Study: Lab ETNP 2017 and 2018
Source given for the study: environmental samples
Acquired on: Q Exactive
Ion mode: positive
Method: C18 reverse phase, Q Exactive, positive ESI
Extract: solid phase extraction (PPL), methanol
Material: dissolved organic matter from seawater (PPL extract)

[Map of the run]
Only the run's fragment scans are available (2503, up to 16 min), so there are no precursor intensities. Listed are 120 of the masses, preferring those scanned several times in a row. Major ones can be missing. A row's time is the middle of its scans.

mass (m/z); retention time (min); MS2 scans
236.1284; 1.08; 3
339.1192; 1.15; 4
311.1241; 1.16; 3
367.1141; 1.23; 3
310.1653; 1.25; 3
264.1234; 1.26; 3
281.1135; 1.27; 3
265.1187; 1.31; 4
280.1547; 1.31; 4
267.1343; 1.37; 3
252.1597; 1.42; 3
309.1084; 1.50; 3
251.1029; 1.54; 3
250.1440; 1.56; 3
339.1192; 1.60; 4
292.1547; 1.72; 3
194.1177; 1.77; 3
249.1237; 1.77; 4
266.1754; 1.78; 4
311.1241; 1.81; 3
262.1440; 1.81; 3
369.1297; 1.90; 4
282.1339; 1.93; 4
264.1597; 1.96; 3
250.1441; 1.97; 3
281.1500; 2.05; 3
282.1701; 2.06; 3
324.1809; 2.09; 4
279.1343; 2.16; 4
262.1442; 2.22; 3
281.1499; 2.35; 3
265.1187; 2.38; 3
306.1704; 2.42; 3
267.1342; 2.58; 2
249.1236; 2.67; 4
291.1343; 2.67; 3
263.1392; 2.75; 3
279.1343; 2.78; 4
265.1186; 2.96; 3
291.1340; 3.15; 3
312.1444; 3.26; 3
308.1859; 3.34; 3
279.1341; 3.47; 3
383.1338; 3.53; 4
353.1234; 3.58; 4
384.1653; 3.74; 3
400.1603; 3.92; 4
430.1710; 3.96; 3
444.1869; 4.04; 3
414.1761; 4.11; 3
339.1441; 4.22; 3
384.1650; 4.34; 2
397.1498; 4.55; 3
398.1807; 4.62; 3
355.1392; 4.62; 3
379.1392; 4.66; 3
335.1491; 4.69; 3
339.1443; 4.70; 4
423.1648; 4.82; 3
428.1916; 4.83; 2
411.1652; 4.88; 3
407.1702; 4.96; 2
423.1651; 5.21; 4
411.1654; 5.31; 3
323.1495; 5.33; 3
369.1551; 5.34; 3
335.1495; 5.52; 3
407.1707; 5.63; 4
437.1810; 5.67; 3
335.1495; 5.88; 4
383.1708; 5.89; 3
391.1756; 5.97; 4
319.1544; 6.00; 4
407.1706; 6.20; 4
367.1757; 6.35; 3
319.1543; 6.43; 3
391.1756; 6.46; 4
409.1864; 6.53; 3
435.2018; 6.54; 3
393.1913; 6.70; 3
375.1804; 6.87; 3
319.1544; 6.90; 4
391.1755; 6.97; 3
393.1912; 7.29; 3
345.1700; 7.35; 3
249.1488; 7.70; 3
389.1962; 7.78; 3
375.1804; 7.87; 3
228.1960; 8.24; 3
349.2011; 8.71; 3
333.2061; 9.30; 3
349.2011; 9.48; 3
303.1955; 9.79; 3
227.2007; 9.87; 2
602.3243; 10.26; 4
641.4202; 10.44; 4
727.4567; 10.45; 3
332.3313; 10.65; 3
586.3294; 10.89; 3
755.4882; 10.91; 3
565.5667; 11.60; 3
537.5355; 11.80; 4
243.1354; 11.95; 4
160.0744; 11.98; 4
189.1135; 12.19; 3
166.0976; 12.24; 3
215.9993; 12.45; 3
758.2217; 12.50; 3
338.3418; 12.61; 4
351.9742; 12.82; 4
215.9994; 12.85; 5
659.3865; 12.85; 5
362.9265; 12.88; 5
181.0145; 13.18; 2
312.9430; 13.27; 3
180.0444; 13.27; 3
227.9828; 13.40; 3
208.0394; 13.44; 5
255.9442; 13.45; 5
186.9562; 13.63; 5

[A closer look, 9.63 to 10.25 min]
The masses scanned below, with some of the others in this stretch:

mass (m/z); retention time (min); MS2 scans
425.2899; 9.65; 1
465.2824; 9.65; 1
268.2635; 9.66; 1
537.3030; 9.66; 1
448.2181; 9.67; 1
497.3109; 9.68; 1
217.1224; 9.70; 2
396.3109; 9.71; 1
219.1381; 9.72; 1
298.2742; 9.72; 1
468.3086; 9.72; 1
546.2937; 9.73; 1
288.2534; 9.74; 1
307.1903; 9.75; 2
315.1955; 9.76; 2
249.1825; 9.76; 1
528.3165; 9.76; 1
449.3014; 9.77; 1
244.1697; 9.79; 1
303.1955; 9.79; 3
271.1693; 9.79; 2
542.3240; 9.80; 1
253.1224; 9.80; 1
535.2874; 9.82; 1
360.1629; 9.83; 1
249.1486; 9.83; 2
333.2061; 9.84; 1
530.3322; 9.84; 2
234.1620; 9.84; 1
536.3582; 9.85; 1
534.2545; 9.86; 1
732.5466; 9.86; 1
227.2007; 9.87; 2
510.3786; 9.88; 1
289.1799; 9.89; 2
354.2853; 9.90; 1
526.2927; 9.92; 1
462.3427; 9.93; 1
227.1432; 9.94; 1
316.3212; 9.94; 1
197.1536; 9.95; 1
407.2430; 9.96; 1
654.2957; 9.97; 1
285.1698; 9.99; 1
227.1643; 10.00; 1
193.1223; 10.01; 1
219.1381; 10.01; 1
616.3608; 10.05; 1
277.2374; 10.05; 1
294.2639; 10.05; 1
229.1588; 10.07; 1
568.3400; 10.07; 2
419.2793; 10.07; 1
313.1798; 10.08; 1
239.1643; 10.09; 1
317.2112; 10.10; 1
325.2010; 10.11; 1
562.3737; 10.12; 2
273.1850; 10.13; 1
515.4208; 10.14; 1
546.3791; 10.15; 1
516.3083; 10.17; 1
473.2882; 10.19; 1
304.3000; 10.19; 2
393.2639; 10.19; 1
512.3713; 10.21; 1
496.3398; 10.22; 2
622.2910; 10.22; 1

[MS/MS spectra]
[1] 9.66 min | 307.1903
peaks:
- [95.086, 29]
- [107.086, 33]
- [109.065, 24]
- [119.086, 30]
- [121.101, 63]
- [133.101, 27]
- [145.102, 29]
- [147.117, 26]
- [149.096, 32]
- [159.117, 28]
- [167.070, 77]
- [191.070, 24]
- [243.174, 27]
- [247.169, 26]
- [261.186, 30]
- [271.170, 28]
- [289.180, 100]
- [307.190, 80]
Composition C18H27O4+; not identified further.
Peak assignments:
95.086 = C7H11+
107.086 = C8H11+
109.065 = C7H9O+
119.086 = C9H11+
121.101 = C9H13+
147.117 = C11H15+
149.096 = C10H13O+
159.117 = C12H15+
167.070 = C9H11O3+
191.070 = C11H11O3+
243.174 = C17H23O+
247.169 = C16H23O2+
261.186 = C17H25O2+
271.170 = C18H23O2+
289.180 = C18H25O3+
307.190 = C18H27O4+ (precursor)

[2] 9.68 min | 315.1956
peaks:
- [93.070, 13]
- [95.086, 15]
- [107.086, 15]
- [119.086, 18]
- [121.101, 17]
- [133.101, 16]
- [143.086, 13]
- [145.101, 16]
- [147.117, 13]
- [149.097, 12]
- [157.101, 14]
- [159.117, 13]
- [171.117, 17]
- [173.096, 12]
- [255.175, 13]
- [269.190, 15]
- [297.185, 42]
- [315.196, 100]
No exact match. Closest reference: 7-hydroxy-10-(hydroxymethyl)-4,8,11,15-tetramethylbicyclo[11.2.0]pentadeca-4,8,14-trien-6-one, CC1=CC(=O)C(O)C(C)=CC(CO)C(C)CC2C=C(C)C2CC1 ([M+H-H2O]+ 301.2162), shifted by +13.9793 (+O -H2). That gives C20H27O3+. The scaffold is a hypothesis.
Peak assignments:
93.070 = C7H9+
95.086 = C7H11+
107.086 = C8H11+
119.086 = C9H11+
121.101 = C9H13+
143.086 = C11H11+
147.117 = C11H15+
149.097 = C10H13O+
157.101 = C12H13+
159.117 = C12H15+
171.117 = C13H15+
173.096 = C12H13O+
269.190 = C19H25O+
297.185 = C20H25O2+
315.196 = C20H27O3+ (precursor)

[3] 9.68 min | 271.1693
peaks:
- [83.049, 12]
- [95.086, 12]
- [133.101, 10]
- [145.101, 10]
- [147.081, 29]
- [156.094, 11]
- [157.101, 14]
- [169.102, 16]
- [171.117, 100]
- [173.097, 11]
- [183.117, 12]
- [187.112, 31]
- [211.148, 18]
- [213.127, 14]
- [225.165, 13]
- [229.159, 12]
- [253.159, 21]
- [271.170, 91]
Composition C18H23O2+; not identified further.
Peak assignments:
83.049 = C5H7O+
95.086 = C7H11+
147.081 = C10H11O+
156.094 = C12H12+•
157.101 = C12H13+
169.102 = C13H13+
171.117 = C13H15+
173.097 = C12H13O+
183.117 = C14H15+
187.112 = C13H15O+
211.148 = C16H19+
213.127 = C15H17O+
225.165 = C17H21+
229.159 = C16H21O+
253.159 = C18H21O+
271.170 = C18H23O2+ (precursor)

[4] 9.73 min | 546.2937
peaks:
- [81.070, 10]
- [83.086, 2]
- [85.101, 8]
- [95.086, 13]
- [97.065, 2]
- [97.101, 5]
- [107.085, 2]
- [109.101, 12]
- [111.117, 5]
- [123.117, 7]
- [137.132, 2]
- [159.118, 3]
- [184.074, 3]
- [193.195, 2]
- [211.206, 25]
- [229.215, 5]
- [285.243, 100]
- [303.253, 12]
A weak lead: SQMG 14:0, C23H44O11S, [M+NH4]+.
Peak assignments:
81.070 = C6H9+
85.101 = C6H13+
95.086 = C7H11+
97.101 = C7H13+
109.101 = C8H13+
111.117 = C8H15+
123.117 = C9H15+
211.206 = C14H27O+
229.215 = C14H29O2+
285.243 = C17H33O3+
303.253 = C17H35O4+

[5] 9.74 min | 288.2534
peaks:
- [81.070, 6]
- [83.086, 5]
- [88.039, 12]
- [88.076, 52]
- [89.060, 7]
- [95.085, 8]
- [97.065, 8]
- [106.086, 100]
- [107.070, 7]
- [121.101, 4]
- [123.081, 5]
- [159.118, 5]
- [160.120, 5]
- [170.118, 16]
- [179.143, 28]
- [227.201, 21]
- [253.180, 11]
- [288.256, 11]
Tentatively Lauryl diethanolamide, CCCCCCCCCCCC(=O)N(CCO)CCO or a related isomer (C16H33NO3, [M+H]+).
Peak assignments:
81.070 = C6H9+
83.086 = C6H11+
88.039 = C3H6NO2+
88.076 = C4H10NO+
95.085 = C7H11+
97.065 = C6H9O+
106.086 = C4H12NO2+
107.070 = C4H11O3+
121.101 = C9H13+
123.081 = C8H11O+
227.201 = C14H27O2+
288.256 = C16H34NO3+ (precursor)

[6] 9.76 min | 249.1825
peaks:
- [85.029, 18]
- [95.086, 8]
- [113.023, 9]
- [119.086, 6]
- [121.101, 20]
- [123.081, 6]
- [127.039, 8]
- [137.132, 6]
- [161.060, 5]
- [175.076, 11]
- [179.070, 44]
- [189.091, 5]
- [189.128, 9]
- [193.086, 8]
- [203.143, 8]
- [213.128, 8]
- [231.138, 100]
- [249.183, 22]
Composition C14H26NaO2+; not identified further. Another ion of the same compound would help confirm this. Much of the strong signal is not assigned to this ion.

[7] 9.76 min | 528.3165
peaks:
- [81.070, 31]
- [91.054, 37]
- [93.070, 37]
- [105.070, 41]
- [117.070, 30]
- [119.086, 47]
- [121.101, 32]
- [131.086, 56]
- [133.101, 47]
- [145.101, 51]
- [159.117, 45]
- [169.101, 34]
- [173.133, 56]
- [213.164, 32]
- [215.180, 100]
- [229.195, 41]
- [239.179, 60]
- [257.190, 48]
Best ion formula, uncertain: C27H46NO9+.
Peak assignments:
81.070 = C6H9+
91.054 = C7H7+
93.070 = C7H9+
105.070 = C8H9+
117.070 = C9H9+
119.086 = C9H11+
121.101 = C9H13+
131.086 = C10H11+
159.117 = C12H15+
169.101 = C13H13+
173.133 = C13H17+
213.164 = C16H21+
215.180 = C16H23+
229.195 = C17H25+
239.179 = C18H23+
257.190 = C18H25O+

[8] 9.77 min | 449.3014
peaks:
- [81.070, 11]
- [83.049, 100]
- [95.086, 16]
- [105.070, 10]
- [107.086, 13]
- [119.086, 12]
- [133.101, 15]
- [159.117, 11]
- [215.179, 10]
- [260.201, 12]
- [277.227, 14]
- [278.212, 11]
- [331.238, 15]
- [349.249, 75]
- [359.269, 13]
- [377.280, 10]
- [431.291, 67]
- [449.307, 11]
Best ion formula, uncertain: C25H41N2O5+.
Peak assignments:
81.070 = C6H9+
83.049 = C5H7O+
95.086 = C7H11+
105.070 = C8H9+
107.086 = C8H11+
119.086 = C9H11+
159.117 = C12H15+
215.179 = C16H23+
260.201 = C17H26NO+
277.227 = C17H29N2O+
278.212 = C17H28NO2+
331.238 = C20H31N2O2+
349.249 = C20H33N2O3+
359.269 = C22H35N2O2+
377.280 = C22H37N2O3+
431.291 = C25H39N2O4+

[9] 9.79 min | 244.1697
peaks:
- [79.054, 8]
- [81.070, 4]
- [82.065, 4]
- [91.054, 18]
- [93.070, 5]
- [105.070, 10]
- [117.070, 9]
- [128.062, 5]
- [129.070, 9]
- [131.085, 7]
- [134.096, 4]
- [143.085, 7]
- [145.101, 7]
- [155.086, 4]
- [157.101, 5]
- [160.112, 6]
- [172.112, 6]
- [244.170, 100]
Composition C16H22NO+; not identified further.
Peak assignments:
79.054 = C6H7+
81.070 = C6H9+
82.065 = C5H8N+
91.054 = C7H7+
93.070 = C7H9+
105.070 = C8H9+
117.070 = C9H9+
128.062 = C10H8+•
129.070 = C10H9+
131.085 = C10H11+
134.096 = C9H12N+
143.085 = C11H11+
155.086 = C12H11+
157.101 = C12H13+
160.112 = C11H14N+
172.112 = C12H14N+
244.170 = C16H22NO+ (precursor)

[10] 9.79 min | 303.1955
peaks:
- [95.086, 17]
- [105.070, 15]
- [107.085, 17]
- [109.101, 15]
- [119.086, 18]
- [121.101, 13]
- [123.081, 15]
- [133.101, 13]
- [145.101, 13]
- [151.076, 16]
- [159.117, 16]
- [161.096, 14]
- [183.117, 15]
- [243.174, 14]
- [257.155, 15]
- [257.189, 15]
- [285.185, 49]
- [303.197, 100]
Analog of parthenolide (C=C1C(=O)OC2C1CCC(C)=CCCC1(C)OC21); mass difference +54.0470, +C4H6. So [M+H]+ of C19H26O3. The formula is firmer than the structure.
Peak assignments:
95.086 = C7H11+
105.070 = C8H9+
107.085 = C8H11+
109.101 = C8H13+
119.086 = C9H11+
121.101 = C9H13+
123.081 = C8H11O+
151.076 = C9H11O2+
159.117 = C12H15+
161.096 = C11H13O+
183.117 = C14H15+
243.174 = C17H23O+
257.155 = C17H21O2+
257.189 = C18H25O+
285.185 = C19H25O2+
303.197 = C19H27O3+ (precursor)

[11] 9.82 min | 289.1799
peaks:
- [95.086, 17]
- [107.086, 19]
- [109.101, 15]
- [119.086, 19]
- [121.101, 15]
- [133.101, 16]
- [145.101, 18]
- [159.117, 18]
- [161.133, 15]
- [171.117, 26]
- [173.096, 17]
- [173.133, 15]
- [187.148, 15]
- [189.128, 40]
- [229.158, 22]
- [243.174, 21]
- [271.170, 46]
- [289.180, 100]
Composition C18H25O3+; not identified further.
Peak assignments:
95.086 = C7H11+
107.086 = C8H11+
109.101 = C8H13+
119.086 = C9H11+
121.101 = C9H13+
159.117 = C12H15+
161.133 = C12H17+
171.117 = C13H15+
173.096 = C12H13O+
173.133 = C13H17+
187.148 = C14H19+
189.128 = C13H17O+
229.158 = C16H21O+
243.174 = C17H23O+
271.170 = C18H23O2+
289.180 = C18H25O3+ (precursor)

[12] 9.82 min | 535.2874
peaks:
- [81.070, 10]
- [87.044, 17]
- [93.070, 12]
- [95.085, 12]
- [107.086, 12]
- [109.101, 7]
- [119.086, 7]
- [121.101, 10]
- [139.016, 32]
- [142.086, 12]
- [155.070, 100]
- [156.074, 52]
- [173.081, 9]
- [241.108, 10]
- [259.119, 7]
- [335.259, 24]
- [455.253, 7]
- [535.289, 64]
Likely formula C27H44O9 ([M+Na]+, ion C27H44NaO9+). Another ion of the same compound would help confirm this.
Peak assignments:
81.070 = C6H9+
87.044 = C4H7O2+
93.070 = C7H9+
95.085 = C7H11+
107.086 = C8H11+
109.101 = C8H13+
119.086 = C9H11+
121.101 = C9H13+
155.070 = C8H11O3+
173.081 = C8H13O4+
241.108 = C12H17O5+
259.119 = C12H19O6+
335.259 = C21H35O3+
535.289 = C27H44NaO9+ (precursor)

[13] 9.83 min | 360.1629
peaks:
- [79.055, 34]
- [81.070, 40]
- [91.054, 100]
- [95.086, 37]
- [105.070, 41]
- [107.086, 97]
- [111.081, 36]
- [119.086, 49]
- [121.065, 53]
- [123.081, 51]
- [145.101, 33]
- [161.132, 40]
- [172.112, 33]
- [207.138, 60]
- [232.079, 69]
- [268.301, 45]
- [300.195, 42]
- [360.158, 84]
Composition C20H26NO3S+; not identified further.
Peak assignments:
79.055 = C6H7+
81.070 = C6H9+
91.054 = C7H7+
95.086 = C7H11+
105.070 = C8H9+
107.086 = C8H11+
111.081 = C7H11O+
119.086 = C9H11+
121.065 = C8H9O+
123.081 = C8H11O+
161.132 = C12H17+
172.112 = C12H14N+
207.138 = C13H19O2+
232.079 = C13H14NOS+
300.195 = C19H26NO2+

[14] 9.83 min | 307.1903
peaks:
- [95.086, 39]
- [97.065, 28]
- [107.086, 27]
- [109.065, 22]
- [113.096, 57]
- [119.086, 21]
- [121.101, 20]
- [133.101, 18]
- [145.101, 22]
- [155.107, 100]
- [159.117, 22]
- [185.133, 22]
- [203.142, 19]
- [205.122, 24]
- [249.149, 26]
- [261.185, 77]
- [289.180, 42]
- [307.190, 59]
Composition C18H27O4+; not identified further.
Peak assignments:
95.086 = C7H11+
97.065 = C6H9O+
107.086 = C8H11+
109.065 = C7H9O+
113.096 = C7H13O+
119.086 = C9H11+
121.101 = C9H13+
155.107 = C9H15O2+
159.117 = C12H15+
185.133 = C14H17+
203.142 = C14H19O+
205.122 = C13H17O2+
249.149 = C15H21O3+
261.185 = C17H25O2+
289.180 = C18H25O3+
307.190 = C18H27O4+ (precursor)

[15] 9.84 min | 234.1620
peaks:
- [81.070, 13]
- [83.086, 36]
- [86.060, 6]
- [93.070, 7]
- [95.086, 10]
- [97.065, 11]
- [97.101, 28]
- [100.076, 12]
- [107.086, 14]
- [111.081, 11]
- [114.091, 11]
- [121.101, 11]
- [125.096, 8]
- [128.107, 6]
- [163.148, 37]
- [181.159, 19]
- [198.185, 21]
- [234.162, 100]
Best ion formula, uncertain: C12H25ClNO+.
Peak assignments:
81.070 = C6H9+
83.086 = C6H11+
86.060 = C4H8NO+
93.070 = C7H9+
95.086 = C7H11+
97.065 = C6H9O+
97.101 = C7H13+
100.076 = C5H10NO+
107.086 = C8H11+
111.081 = C7H11O+
114.091 = C6H12NO+
121.101 = C9H13+
125.096 = C8H13O+
128.107 = C7H14NO+
198.185 = C12H24NO+
234.162 = C12H25ClNO+ (precursor)

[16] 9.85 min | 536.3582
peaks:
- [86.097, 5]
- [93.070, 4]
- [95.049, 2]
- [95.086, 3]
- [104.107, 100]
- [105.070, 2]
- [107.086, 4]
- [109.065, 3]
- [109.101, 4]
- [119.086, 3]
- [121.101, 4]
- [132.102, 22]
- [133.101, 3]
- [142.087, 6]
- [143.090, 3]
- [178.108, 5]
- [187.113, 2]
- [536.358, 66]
[M+H]+ of C30H49NO7; probably LDGCC 20:5, CCC=CCC=CCC=CCC=CCC=CCCCC(=O)OCC(O)COC(OCC[N+](C)(C)C)C(=O)[O-] or a near isomer. This scan alone may not settle the call.
Peak assignments:
86.097 = C5H12N+
93.070 = C7H9+
104.107 = C5H14NO+
121.101 = C9H13+
132.102 = C6H14NO2+
142.087 = C7H12NO2+
178.108 = C7H16NO4+
536.358 = C30H50NO7+ (precursor)

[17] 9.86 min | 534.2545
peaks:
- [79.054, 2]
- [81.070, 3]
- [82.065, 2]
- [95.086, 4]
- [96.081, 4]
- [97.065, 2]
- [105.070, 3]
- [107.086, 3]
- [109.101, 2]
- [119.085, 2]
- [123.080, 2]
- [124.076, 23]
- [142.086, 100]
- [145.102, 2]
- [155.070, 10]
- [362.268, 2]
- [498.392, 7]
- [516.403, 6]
Best ion formula, uncertain: C24H40NO12+.
Peak assignments:
96.081 = C6H10N+
124.076 = C7H10NO+
142.086 = C7H12NO2+
155.070 = C8H11O3+

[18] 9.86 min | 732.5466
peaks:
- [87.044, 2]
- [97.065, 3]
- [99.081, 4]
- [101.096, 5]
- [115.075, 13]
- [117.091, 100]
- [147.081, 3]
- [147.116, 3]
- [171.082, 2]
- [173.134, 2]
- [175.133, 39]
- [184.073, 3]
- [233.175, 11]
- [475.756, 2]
[M+NH4]+ of C36H74O13; best candidate, uncertain: PPG (12), CC(O)COC(C)COC(C)COC(C)COC(C)COC(C)COC(C)COC(C)COC(C)COC(C)COC(C)COC(C)CO.
Chance of each structure for C36H74O13 [M+NH4]+:
67% PPG (12), CC(O)COC(C)COC(C)COC(C)COC(C)COC(C)COC(C)COC(C)COC(C)COC(C)COC(C)COC(C)CO
5% OCCCOCCCOCCCOCCCOCCCOCCCOCCCOCCCOCCCOCCCOCCCOCCCO
28% something else
Peak assignments:
99.081 = C6H11O+
101.096 = C6H13O+
115.075 = C6H11O2+
117.091 = C6H13O2+
175.133 = C9H19O3+
233.175 = C12H25O4+

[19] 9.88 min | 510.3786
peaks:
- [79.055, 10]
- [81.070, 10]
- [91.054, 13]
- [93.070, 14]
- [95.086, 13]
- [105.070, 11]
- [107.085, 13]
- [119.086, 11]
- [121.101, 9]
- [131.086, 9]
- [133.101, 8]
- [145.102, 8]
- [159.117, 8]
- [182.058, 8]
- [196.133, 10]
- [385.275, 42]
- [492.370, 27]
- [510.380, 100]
Composition C29H52NO6+; not identified further.
Peak assignments:
79.055 = C6H7+
81.070 = C6H9+
91.054 = C7H7+
93.070 = C7H9+
95.086 = C7H11+
105.070 = C8H9+
107.085 = C8H11+
119.086 = C9H11+
121.101 = C9H13+
131.086 = C10H11+
159.117 = C12H15+
182.058 = C9H10O4+•
196.133 = C11H18NO2+
492.370 = C29H50NO5+
510.380 = C29H52NO6+ (precursor)

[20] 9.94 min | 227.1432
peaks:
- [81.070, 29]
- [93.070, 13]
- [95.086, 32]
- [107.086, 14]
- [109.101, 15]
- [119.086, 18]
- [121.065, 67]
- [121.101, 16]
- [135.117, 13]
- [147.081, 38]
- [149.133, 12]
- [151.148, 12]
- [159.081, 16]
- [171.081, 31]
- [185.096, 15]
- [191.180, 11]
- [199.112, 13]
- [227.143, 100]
Composition C16H19O+; not identified further.
Peak assignments:
81.070 = C6H9+
93.070 = C7H9+
95.086 = C7H11+
107.086 = C8H11+
109.101 = C8H13+
119.086 = C9H11+
121.065 = C8H9O+
121.101 = C9H13+
135.117 = C10H15+
147.081 = C10H11O+
159.081 = C11H11O+
171.081 = C12H11O+
185.096 = C13H13O+
199.112 = C14H15O+
227.143 = C16H19O+ (precursor)

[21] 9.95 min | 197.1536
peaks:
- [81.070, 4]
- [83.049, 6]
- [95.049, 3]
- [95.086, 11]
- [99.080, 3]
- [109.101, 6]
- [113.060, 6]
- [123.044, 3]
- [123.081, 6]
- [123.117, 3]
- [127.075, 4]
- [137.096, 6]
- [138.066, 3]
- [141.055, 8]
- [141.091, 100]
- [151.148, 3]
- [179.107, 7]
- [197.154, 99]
Composition C12H21O2+; not identified further.
Peak assignments:
81.070 = C6H9+
83.049 = C5H7O+
95.086 = C7H11+
109.101 = C8H13+
113.060 = C6H9O2+
123.081 = C8H11O+
127.075 = C7H11O2+
137.096 = C9H13O+
141.091 = C8H13O2+
197.154 = C12H21O2+ (precursor)

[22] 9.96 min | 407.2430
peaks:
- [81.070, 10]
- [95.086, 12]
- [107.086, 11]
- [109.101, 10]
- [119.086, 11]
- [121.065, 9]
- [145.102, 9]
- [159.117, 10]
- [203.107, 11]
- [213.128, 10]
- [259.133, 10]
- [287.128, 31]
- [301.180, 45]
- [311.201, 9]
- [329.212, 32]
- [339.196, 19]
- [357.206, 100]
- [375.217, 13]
Likely formula C23H34O6 ([M+H]+, ion C23H35O6+).
Peak assignments:
81.070 = C6H9+
95.086 = C7H11+
107.086 = C8H11+
109.101 = C8H13+
119.086 = C9H11+
121.065 = C8H9O+
159.117 = C12H15+
203.107 = C13H15O2+
213.128 = C15H17O+
259.133 = C16H19O3+
301.180 = C19H25O3+
311.201 = C21H27O2+
329.212 = C21H29O3+
339.196 = C22H27O3+
357.206 = C22H29O4+
375.217 = C22H31O5+

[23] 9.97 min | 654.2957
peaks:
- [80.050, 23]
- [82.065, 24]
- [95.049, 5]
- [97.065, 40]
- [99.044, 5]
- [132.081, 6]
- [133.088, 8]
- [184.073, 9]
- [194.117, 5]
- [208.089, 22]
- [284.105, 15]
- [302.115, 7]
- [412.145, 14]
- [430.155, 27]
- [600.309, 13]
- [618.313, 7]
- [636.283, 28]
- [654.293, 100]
Small ions: 132.081 C9H10N+, 99.044 C5H7O2+, 97.065 C6H9O+, 95.049 C6H7O+, 82.065 C5H8N+, 80.050 C5H6N+.

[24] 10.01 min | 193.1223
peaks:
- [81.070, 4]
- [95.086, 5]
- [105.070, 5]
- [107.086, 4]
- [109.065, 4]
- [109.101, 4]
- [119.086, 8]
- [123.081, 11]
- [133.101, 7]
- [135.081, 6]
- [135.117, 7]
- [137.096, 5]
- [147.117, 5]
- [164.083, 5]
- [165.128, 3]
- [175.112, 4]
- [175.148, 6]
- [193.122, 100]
Composition C12H17O2+; not identified further.
Peak assignments:
81.070 = C6H9+
95.086 = C7H11+
105.070 = C8H9+
107.086 = C8H11+
109.065 = C7H9O+
109.101 = C8H13+
119.086 = C9H11+
123.081 = C8H11O+
135.081 = C9H11O+
135.117 = C10H15+
137.096 = C9H13O+
147.117 = C11H15+
164.083 = C10H12O2+•
165.128 = C11H17O+
175.112 = C12H15O+
193.122 = C12H17O2+ (precursor)

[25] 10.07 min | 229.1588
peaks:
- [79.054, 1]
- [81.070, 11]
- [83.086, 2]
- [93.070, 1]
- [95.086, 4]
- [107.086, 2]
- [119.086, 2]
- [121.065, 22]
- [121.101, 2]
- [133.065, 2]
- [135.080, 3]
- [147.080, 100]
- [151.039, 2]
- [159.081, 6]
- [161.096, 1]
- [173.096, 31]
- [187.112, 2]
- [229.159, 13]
Composition C16H21O+; not identified further.
Peak assignments:
81.070 = C6H9+
95.086 = C7H11+
121.065 = C8H9O+
147.080 = C10H11O+
159.081 = C11H11O+
173.096 = C12H13O+
229.159 = C16H21O+ (precursor)

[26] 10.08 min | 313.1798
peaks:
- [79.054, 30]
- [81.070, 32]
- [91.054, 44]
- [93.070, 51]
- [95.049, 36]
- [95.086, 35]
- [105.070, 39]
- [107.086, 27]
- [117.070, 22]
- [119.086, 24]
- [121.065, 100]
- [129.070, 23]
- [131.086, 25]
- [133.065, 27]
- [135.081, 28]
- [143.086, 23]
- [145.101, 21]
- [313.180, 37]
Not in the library, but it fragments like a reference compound (CCCCC=CC=CC1=C(C=CCCCCC(=O)O)CCC1=O) offset by -4.0313 = -H4. That gives C20H24O3 ([M+H]+). The link is tentative.
Peak assignments:
79.054 = C6H7+
81.070 = C6H9+
91.054 = C7H7+
93.070 = C7H9+
95.049 = C6H7O+
95.086 = C7H11+
105.070 = C8H9+
117.070 = C9H9+
119.086 = C9H11+
121.065 = C8H9O+
129.070 = C10H9+
131.086 = C10H11+
133.065 = C9H9O+
135.081 = C9H11O+
143.086 = C11H11+
313.180 = C20H25O3+ (precursor)

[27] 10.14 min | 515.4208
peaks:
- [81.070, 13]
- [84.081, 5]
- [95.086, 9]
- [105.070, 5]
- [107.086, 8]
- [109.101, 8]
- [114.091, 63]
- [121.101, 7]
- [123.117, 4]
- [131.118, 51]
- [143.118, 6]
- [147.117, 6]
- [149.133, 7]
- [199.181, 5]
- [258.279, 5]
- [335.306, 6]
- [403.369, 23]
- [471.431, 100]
Likely formula C32H54N2O3 ([M+H]+, ion C32H55N2O3+). Class: Prenol lipids.
Peak assignments:
81.070 = C6H9+
84.081 = C5H10N+
95.086 = C7H11+
105.070 = C8H9+
107.086 = C8H11+
109.101 = C8H13+
114.091 = C6H12NO+
121.101 = C9H13+
123.117 = C9H15+
131.118 = C6H15N2O+
143.118 = C7H15N2O+
147.117 = C11H15+
149.133 = C11H17+
199.181 = C11H23N2O+
258.279 = C16H36NO+
335.306 = C21H39N2O+
403.369 = C26H47N2O+
471.431 = C31H55N2O+

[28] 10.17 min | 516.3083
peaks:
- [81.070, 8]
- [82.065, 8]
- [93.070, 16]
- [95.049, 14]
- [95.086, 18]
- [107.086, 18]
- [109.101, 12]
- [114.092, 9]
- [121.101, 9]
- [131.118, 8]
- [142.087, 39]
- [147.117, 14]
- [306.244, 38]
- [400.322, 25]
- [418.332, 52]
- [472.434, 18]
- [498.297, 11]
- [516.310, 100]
Best ion formula, uncertain: C26H47NO7P+.
Peak assignments:
81.070 = C6H9+
82.065 = C5H8N+
93.070 = C7H9+
95.049 = C6H7O+
95.086 = C7H11+
107.086 = C8H11+
109.101 = C8H13+
114.092 = C6H12NO+
121.101 = C9H13+
142.087 = C7H12NO2+
147.117 = C11H15+
418.332 = C26H44NO3+
498.297 = C26H45NO6P+
516.310 = C26H47NO7P+ (precursor)

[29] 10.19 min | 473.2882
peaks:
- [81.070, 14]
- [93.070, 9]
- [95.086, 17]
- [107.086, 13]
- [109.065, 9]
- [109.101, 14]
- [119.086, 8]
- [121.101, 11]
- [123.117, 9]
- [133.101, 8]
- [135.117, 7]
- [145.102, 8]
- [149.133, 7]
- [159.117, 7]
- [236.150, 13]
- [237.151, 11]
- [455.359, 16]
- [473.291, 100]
The ion at 237.151 would be the monomer if this is a proton-bound dimer. Small ions: 159.117 C12H15+, 149.133 C11H17+, 135.117 C10H15+, 123.117 C9H15+, 121.101 C9H13+, 119.086 C9H11+, 109.101 C8H13+, 109.065 C7H9O+, 107.086 C8H11+, 95.086 C7H11+, 93.070 C7H9+, 81.070 C6H9+.

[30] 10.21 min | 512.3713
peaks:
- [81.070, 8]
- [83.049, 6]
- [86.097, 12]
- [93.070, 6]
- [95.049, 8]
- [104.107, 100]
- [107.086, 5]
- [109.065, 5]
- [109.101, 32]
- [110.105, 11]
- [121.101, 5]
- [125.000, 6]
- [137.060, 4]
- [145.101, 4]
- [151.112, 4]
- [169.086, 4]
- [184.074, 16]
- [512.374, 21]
Composition C25H55NO7P+; not identified further. Class: Glycerophospholipids.
Peak assignments:
81.070 = C6H9+
83.049 = C5H7O+
86.097 = C5H12N+
93.070 = C7H9+
95.049 = C6H7O+
104.107 = C5H14NO+
107.086 = C8H11+
109.065 = C7H9O+
109.101 = C8H13+
121.101 = C9H13+
125.000 = C2H6O4P+
137.060 = C8H9O2+
151.112 = C10H15O+
169.086 = C9H13O3+
184.074 = C5H15NO4P+
512.374 = C25H55NO7P+ (precursor)

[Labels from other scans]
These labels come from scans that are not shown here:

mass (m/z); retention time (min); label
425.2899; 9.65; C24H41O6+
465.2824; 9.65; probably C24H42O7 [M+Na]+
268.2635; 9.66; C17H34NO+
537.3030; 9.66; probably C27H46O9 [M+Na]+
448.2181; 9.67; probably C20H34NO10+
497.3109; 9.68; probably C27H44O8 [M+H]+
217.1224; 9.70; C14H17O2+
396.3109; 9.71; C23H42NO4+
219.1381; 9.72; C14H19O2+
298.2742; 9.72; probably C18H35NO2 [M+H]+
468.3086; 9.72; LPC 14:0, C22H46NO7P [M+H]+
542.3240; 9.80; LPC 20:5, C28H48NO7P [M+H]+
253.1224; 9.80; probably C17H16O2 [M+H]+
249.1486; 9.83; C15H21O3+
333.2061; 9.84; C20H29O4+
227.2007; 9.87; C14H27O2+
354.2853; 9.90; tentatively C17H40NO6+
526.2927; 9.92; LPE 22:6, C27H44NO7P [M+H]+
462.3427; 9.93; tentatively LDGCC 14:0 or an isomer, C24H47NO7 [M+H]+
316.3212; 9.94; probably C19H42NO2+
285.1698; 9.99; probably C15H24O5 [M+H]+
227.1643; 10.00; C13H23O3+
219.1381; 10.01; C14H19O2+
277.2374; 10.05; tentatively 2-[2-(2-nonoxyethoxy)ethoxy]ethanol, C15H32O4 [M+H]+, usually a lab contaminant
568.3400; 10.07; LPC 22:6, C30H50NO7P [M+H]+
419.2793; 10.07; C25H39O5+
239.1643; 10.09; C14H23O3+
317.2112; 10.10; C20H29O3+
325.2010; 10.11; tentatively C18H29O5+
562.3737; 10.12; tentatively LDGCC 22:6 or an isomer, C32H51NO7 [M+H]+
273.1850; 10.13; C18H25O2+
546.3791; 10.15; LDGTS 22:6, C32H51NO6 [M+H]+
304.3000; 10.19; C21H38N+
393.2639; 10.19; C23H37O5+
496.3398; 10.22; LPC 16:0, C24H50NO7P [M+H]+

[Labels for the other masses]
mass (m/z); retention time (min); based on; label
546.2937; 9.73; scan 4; tentatively SQMG 14:0, C23H44O11S [M+NH4]+
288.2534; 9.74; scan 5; tentatively Lauryl diethanolamide or an isomer, C16H33NO3 [M+H]+, usually a lab contaminant
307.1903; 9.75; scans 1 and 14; C18H27O4+
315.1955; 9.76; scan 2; C20H27O3+
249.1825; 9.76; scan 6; probably C14H26NaO2+ (the spectrum may be mixed)
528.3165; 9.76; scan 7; tentatively C27H46NO9+
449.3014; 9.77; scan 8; tentatively C25H41N2O5+
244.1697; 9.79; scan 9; C16H22NO+
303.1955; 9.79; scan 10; probably C19H26O3 [M+H]+
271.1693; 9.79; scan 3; C18H23O2+
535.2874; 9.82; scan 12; probably C27H44O9 [M+Na]+
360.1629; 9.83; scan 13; C20H26NO3S+
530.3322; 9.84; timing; probably [M+NH4]+ of the molecule that gives 535.2874 (C27H44O9)
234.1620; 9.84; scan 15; tentatively C12H25ClNO+
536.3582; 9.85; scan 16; likely LDGCC 20:5 or an isomer, C30H49NO7 [M+H]+
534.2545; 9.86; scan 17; tentatively C24H40NO12+
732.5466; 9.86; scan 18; tentatively PPG (12), C36H74O13 [M+NH4]+, usually a lab contaminant
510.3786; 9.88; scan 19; C29H52NO6+
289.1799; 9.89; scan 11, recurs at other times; C18H25O3+ (perhaps background, or a peak's tail)
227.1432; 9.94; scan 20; C16H19O+
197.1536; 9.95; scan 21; C12H21O2+
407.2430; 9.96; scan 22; probably C23H34O6 [M+H]+
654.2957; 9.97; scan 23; not assigned
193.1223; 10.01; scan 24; C12H17O2+
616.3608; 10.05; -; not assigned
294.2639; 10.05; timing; probably [M+NH4]+ of the molecule that gives 277.2374 (tentatively 2-[2-(2-nonoxyethoxy)ethoxy]ethanol), usually a lab contaminant
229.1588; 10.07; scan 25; C16H21O+
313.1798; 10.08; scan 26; probably C20H24O3 [M+H]+
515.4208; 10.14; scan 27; probably C32H54N2O3 [M+H]+
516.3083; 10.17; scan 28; tentatively C26H47NO7P+
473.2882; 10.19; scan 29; not assigned
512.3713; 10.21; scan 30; C25H55NO7P+
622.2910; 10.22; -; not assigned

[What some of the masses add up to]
- At 9.82 min, 2 masses probably come from one molecule, C27H44O9: 535.2874 [M+Na]+ and 530.3322 [M+NH4]+.
- At 10.05 min, 2 masses probably come from one molecule, tentatively 2-[2-(2-nonoxyethoxy)ethoxy]ethanol (C15H32O4), usually a lab contaminant: 277.2374 [M+H]+ and 294.2639 [M+NH4]+.